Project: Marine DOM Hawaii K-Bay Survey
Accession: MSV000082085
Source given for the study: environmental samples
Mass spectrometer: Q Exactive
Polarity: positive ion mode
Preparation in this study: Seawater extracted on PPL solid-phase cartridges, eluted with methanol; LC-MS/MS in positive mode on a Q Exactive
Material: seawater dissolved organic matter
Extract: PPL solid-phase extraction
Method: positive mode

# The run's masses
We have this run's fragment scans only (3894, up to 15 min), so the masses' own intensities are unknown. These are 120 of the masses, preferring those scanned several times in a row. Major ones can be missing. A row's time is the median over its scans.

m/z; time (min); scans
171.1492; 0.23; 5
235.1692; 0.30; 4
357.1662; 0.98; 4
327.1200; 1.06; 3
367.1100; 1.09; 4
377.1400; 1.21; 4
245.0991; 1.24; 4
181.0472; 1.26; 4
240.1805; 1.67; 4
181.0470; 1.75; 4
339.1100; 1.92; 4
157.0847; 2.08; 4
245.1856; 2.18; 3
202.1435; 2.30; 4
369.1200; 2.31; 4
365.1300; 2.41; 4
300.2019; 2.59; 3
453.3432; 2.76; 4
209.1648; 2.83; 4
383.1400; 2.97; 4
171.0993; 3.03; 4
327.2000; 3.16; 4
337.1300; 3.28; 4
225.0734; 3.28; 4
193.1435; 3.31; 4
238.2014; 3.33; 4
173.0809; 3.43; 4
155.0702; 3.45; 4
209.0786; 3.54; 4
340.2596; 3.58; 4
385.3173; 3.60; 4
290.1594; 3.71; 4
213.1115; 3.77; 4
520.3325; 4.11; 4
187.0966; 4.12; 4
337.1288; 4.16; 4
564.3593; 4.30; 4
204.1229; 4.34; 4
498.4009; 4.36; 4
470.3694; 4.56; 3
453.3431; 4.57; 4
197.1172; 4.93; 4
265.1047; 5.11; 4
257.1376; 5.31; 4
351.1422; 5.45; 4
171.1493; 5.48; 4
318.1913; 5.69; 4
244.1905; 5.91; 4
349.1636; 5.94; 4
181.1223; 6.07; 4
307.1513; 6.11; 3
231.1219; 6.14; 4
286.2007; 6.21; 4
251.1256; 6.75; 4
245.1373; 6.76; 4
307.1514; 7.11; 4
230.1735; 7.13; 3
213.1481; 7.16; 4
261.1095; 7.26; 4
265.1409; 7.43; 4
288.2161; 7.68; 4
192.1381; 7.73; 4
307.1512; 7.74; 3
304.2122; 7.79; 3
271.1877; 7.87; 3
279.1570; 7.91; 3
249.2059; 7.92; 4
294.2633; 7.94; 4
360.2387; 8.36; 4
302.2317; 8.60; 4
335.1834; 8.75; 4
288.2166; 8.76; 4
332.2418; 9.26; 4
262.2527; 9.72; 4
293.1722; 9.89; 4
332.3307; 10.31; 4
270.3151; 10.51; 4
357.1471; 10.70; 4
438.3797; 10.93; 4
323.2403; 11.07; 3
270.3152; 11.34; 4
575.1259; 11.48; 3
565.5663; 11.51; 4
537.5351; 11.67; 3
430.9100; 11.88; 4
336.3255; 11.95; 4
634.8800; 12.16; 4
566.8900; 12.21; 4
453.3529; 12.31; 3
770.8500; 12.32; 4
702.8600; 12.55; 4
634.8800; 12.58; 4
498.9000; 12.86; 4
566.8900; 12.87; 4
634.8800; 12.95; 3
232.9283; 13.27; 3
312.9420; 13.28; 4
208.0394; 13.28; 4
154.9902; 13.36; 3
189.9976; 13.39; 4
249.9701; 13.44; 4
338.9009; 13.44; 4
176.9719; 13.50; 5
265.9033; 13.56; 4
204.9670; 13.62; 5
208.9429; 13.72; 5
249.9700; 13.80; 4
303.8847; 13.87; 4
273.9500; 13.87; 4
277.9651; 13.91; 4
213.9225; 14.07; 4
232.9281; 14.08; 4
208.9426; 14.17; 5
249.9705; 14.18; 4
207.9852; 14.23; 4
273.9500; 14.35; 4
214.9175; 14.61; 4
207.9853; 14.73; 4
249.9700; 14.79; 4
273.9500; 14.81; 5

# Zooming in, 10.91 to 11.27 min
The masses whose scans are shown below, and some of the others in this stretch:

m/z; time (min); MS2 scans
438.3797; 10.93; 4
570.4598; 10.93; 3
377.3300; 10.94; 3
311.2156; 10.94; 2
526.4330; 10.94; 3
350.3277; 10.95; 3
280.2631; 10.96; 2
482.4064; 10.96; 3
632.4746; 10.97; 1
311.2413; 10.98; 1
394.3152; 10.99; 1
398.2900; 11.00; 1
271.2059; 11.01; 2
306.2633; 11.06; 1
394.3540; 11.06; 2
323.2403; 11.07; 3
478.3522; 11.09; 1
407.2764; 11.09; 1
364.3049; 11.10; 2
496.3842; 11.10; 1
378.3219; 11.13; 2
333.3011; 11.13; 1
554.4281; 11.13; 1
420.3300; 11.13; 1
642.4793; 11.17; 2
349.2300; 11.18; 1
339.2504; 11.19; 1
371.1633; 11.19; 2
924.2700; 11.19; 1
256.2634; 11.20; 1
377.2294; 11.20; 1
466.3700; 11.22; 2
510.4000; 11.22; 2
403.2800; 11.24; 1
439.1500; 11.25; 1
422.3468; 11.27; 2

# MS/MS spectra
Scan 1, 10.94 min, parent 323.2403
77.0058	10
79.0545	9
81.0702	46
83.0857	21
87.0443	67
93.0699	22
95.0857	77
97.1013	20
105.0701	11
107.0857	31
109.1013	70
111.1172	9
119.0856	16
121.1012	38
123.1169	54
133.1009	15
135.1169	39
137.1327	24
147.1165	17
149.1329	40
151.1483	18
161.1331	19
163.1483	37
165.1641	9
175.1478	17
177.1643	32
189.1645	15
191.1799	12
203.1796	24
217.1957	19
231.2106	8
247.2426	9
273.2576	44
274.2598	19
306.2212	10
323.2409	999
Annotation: Small ions: 165.1641 C12H21+, 163.1483 C12H19+, 161.1331 C12H17+, 151.1483 C11H19+, 149.1329 C11H17+, 147.1165 C11H15+, 137.1327 C10H17+, 135.1169 C10H15+, 133.1009 C10H13+, 123.1169 C9H15+, 121.1012 C9H13+, 119.0856 C9H11+, 111.1172 C8H15+, 109.1013 C8H13+, 107.0857 C8H11+, 105.0701 C8H9+, 97.1013 C7H13+, 95.0857 C7H11+, 93.0699 C7H9+, 87.0443 C4H7O2+, 83.0857 C6H11+, 81.0702 C6H9+, 79.0545 C6H7+. Formula: undetermined. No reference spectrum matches.

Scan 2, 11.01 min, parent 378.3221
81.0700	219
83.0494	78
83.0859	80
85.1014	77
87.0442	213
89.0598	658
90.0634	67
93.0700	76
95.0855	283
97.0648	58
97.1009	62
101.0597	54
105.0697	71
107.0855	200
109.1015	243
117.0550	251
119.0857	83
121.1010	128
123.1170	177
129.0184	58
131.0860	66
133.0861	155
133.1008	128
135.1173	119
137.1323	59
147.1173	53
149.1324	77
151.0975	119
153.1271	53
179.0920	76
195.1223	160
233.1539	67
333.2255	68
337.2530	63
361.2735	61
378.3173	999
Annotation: Formula candidates: C20H44NO5+, score 0.77. If C20H44NO5+: assigned ions: 195.1223 C8H19O5+, 179.0920 C7H15O5+, 153.1271 C10H17O+, 151.0975 C6H15O4+, 149.1324 C11H17+, 147.1173 C11H15+, 137.1323 C10H17+, 135.1173 C10H15+, 133.1008 C10H13+, 131.0860 C10H11+, 123.1170 C9H15+, 121.1010 C9H13+, 119.0857 C9H11+, 117.0550 C5H9O3+, 109.1015 C8H13+, 107.0855 C8H11+, 105.0697 C8H9+, 101.0597 C5H9O2+, 97.1009 C7H13+, 97.0648 C6H9O+, 95.0855 C7H11+, 93.0700 C7H9+, 87.0442 C4H7O2+, 85.1014 C6H13+, 83.0859 C6H11+, 83.0494 C5H7O+, 81.0700 C6H9+. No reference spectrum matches.

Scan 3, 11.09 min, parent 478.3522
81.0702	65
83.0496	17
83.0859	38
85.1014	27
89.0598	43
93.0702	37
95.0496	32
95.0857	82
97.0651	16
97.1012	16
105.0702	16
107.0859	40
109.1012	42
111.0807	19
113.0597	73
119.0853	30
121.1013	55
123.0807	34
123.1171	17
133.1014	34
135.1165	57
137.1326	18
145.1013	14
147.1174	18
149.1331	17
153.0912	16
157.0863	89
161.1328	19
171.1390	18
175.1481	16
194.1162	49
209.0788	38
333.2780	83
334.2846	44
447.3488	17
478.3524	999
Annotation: Tentative composition C28H48NO5+.
Annotated peaks:
81.0702 C6H9+
83.0496 C5H7O+
83.0859 C6H11+
85.1014 C6H13+
93.0702 C7H9+
95.0496 C6H7O+
95.0857 C7H11+
97.0651 C6H9O+
97.1012 C7H13+
105.0702 C8H9+
107.0859 C8H11+
109.1012 C8H13+
111.0807 C7H11O+
113.0597 C6H9O2+
119.0853 C9H11+
121.1013 C9H13+
123.0807 C8H11O+
123.1171 C9H15+
133.1014 C10H13+
135.1165 C10H15+
137.1326 C10H17+
145.1013 C11H13+
147.1174 C11H15+
149.1331 C11H17+
153.0912 C9H13O2+
157.0863 C8H13O3+
161.1328 C12H17+
171.1390 C10H19O2+
175.1481 C13H19+
333.2780 C22H37O2+
478.3524 precursor

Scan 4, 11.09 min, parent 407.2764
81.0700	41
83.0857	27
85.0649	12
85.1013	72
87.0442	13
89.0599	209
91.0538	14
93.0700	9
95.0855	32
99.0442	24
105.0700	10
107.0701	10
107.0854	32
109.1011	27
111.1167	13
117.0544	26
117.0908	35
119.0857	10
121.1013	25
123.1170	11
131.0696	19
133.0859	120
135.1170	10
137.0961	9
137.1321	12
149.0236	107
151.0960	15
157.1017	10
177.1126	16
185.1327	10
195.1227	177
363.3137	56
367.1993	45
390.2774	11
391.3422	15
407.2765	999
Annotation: Small ions: 137.1321 C10H17+, 123.1170 C9H15+, 121.1013 C9H13+, 117.0544 C5H9O3+, 111.1167 C8H15+, 109.1011 C8H13+, 107.0854 C8H11+, 107.0701 C4H11O3+, 99.0442 C5H7O2+, 95.0855 C7H11+, 91.0538 C7H7+, 89.0599 C4H9O2+, 87.0442 C4H7O2+, 85.1013 C6H13+, 83.0857 C6H11+, 81.0700 C6H9+. Commonly read as 89.0599 (polyethylene glycol unit), though other structures fit. Formula: undetermined. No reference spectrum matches.

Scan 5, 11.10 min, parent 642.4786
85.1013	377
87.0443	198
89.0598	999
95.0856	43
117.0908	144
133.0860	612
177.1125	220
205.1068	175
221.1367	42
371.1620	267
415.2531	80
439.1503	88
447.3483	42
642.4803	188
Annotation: C32H68NO11+; most likely C32H64O11 as [M+NH4]+. No structure assigned.
Annotated peaks:
85.1013 C6H13+
87.0443 C4H7O2+
89.0598 C4H9O2+
95.0856 C7H11+
117.0908 C6H13O2+
133.0860 C6H13O3+
177.1125 C8H17O4+
205.1068 C9H17O5+
415.2531 C18H39O10+
642.4803 precursor

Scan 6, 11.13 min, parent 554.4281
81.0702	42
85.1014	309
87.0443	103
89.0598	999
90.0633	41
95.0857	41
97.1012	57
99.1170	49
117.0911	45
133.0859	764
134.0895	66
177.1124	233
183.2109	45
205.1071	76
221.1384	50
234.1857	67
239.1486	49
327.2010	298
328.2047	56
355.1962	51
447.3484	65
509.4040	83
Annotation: C28H60NO9+; most likely C28H56O9 as [M+NH4]+. No structure assigned. Class: Carboxylic acids and derivatives.
Annotated peaks:
81.0702 C6H9+
85.1014 C6H13+
87.0443 C4H7O2+
89.0598 C4H9O2+
95.0857 C7H11+
97.1012 C7H13+
99.1170 C7H15+
117.0911 C6H13O2+
133.0859 C6H13O3+
177.1124 C8H17O4+
183.2109 C13H27+
205.1071 C9H17O5+
221.1384 C10H21O5+
234.1857 C15H24NO+
239.1486 C10H23O6+
327.2010 C14H31O8+
355.1962 C15H31O9+
509.4040 C27H57O8+ (loss of CH3NO)
Structure candidates for C28H56O9 [M+NH4]+, most likely first:
CCCCCCCCCCCCCOCCOCCOCCOCCOCCOCCOCCOC=O (in silico) (0.14)
something else (0.86)

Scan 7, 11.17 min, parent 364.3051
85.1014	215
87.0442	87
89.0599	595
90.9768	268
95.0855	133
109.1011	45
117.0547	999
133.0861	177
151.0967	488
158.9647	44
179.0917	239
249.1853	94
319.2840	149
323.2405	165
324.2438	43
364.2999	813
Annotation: Mass differences fit CH3NO to 319.2840. Small ions: 117.0547 C5H9O3+, 95.0855 C7H11+, 89.0599 C4H9O2+, 87.0442 C4H7O2+, 85.1014 C6H13+. Commonly read as 89.0599 (polyethylene glycol unit), though other structures fit. Formula candidates: C19H42NO5+, score 0.45. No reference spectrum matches.

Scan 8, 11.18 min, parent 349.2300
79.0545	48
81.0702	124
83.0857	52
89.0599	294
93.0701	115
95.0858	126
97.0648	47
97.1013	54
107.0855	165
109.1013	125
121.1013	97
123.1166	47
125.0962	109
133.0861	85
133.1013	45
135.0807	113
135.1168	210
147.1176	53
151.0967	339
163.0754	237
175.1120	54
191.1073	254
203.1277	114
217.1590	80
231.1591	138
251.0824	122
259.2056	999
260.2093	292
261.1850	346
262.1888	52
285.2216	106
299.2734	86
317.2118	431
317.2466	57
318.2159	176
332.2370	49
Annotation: Small ions: 147.1176 C11H15+, 135.1168 C10H15+, 135.0807 C9H11O+, 133.0861 C6H13O3+, 121.1013 C9H13+, 109.1013 C8H13+, 107.0855 C8H11+, 97.1013 C7H13+, 95.0858 C7H11+, 93.0701 C7H9+, 89.0599 C4H9O2+, 83.0857 C6H11+, 81.0702 C6H9+. Commonly read as 89.0599 (polyethylene glycol unit), though other structures fit. Formula: undetermined. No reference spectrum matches.

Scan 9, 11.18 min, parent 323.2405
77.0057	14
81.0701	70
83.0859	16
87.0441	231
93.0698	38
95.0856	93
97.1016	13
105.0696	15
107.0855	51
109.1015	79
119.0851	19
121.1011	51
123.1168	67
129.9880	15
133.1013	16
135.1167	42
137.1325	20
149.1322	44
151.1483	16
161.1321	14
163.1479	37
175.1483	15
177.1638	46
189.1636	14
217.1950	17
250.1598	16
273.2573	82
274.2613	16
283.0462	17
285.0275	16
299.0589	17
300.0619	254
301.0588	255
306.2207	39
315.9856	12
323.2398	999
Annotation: Small ions: 163.1479 C12H19+, 161.1321 C12H17+, 151.1483 C11H19+, 149.1322 C11H17+, 137.1325 C10H17+, 135.1167 C10H15+, 133.1013 C10H13+, 123.1168 C9H15+, 121.1011 C9H13+, 119.0851 C9H11+, 109.1015 C8H13+, 107.0855 C8H11+, 105.0696 C8H9+, 97.1016 C7H13+, 95.0856 C7H11+, 93.0698 C7H9+, 87.0441 C4H7O2+, 83.0859 C6H11+, 81.0701 C6H9+. Formula: undetermined. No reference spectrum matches.

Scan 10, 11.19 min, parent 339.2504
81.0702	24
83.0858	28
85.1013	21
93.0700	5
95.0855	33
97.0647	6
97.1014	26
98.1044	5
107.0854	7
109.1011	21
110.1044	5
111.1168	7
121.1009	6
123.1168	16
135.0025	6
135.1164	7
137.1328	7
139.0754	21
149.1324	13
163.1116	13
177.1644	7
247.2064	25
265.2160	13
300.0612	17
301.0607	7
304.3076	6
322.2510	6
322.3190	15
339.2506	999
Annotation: Tentative composition C18H36NaO4+. This ion alone may not settle the call.
Annotated peaks:
81.0702 C6H9+
83.0858 C6H11+
85.1013 C6H13+
93.0700 C7H9+
95.0855 C7H11+
97.0647 C6H9O+
97.1014 C7H13+
107.0854 C8H11+
109.1011 C8H13+
111.1168 C8H15+
121.1009 C9H13+
123.1168 C9H15+
135.1164 C10H15+
137.1328 C10H17+
139.0754 C8H11O2+
149.1324 C11H17+
163.1116 C11H15O+
177.1644 C13H21+
247.2064 C17H27O+
265.2160 C17H29O2+
339.2506 precursor

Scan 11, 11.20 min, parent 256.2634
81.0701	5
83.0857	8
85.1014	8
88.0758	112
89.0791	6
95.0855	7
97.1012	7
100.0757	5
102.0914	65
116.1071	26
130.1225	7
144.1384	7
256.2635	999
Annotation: Tentative: Palmitamide (C16H33NO, [M+H]+), CCCCCCCCCCCCCCCC(N)=O, or a close isomer. Branching and double-bond position are not determined by this spectrum.
Annotated peaks:
81.0701 C6H9+
83.0857 C6H11+
85.1014 C6H13+
88.0758 C4H10NO+
95.0855 C7H11+
97.1012 C7H13+
100.0757 C5H10NO+
102.0914 C5H12NO+
116.1071 C6H14NO+
130.1225 C7H16NO+
144.1384 C8H18NO+
256.2635 precursor

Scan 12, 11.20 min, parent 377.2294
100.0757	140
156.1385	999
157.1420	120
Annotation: Formula candidates: C17H33N2O7+, score 0.12. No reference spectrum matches.

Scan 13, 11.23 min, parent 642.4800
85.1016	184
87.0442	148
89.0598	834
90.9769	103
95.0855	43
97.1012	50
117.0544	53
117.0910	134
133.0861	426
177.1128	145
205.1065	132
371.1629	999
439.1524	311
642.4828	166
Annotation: C32H68NO11+; most likely C32H64O11 as [M+NH4]+. No structure assigned. Class: Carboxylic acids and derivatives.
Annotated peaks:
85.1016 C6H13+
87.0442 C4H7O2+
89.0598 C4H9O2+
95.0855 C7H11+
97.1012 C7H13+
117.0544 C5H9O3+
117.0910 C6H13O2+
133.0861 C6H13O3+
177.1128 C8H17O4+
205.1065 C9H17O5+
642.4828 precursor

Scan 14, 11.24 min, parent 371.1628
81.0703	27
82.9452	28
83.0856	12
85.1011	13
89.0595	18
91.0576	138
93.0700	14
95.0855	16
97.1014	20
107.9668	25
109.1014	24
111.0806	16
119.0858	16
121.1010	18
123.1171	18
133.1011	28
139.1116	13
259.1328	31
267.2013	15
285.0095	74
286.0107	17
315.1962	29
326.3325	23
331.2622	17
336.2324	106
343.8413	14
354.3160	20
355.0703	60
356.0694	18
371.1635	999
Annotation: Reads as siloxane background ion. A better scan would help confirm this.

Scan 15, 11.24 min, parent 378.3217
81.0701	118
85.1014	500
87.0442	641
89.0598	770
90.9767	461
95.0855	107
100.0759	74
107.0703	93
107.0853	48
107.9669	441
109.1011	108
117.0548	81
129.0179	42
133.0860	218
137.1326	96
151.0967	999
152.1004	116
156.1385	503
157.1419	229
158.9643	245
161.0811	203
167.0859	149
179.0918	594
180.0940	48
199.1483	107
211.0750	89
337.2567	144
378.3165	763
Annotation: Small ions: 156.1385 C9H18NO+, 137.1326 C10H17+, 117.0548 C5H9O3+, 109.1011 C8H13+, 107.0703 C4H11O3+, 100.0759 C5H10NO+, 95.0855 C7H11+, 89.0598 C4H9O2+, 87.0442 C4H7O2+, 85.1014 C6H13+, 81.0701 C6H9+. Commonly read as 89.0598 (polyethylene glycol unit), though other structures fit. Formula candidates: C20H44NO5+, score 0.34. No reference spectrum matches.

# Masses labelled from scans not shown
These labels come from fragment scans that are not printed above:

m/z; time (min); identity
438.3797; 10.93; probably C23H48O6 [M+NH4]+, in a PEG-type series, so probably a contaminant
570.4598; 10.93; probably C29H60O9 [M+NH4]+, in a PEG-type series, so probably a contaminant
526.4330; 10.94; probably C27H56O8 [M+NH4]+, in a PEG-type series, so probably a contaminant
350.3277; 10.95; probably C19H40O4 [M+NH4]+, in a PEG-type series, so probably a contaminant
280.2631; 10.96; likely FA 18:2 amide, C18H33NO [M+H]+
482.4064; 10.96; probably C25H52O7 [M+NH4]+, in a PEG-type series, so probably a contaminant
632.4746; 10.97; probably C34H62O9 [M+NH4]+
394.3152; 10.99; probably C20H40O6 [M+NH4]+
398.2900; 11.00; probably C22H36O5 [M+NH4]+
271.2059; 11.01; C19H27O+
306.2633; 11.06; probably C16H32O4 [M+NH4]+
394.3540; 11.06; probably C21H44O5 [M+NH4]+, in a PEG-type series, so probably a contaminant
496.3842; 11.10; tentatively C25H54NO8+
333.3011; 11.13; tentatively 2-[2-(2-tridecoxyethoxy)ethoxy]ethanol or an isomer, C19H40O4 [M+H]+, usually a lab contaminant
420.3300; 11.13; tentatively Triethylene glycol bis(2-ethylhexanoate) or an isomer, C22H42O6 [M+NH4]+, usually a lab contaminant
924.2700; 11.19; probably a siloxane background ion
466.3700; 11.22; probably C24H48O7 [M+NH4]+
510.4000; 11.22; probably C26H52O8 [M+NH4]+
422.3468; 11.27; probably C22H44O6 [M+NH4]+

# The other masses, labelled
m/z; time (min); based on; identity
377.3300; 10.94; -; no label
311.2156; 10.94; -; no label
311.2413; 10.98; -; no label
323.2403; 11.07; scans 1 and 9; no label
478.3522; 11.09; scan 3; tentatively C28H48NO5+
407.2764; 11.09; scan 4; no label
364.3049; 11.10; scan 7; no label
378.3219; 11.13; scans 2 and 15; no label
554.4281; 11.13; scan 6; probably C28H56O9 [M+NH4]+
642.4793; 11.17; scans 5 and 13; probably C32H64O11 [M+NH4]+
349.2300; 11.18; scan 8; no label
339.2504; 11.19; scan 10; tentatively C18H36NaO4+
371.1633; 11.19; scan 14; probably a siloxane background ion
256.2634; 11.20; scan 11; tentatively Palmitamide or an isomer, C16H33NO [M+H]+, usually a lab contaminant
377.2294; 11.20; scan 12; no label
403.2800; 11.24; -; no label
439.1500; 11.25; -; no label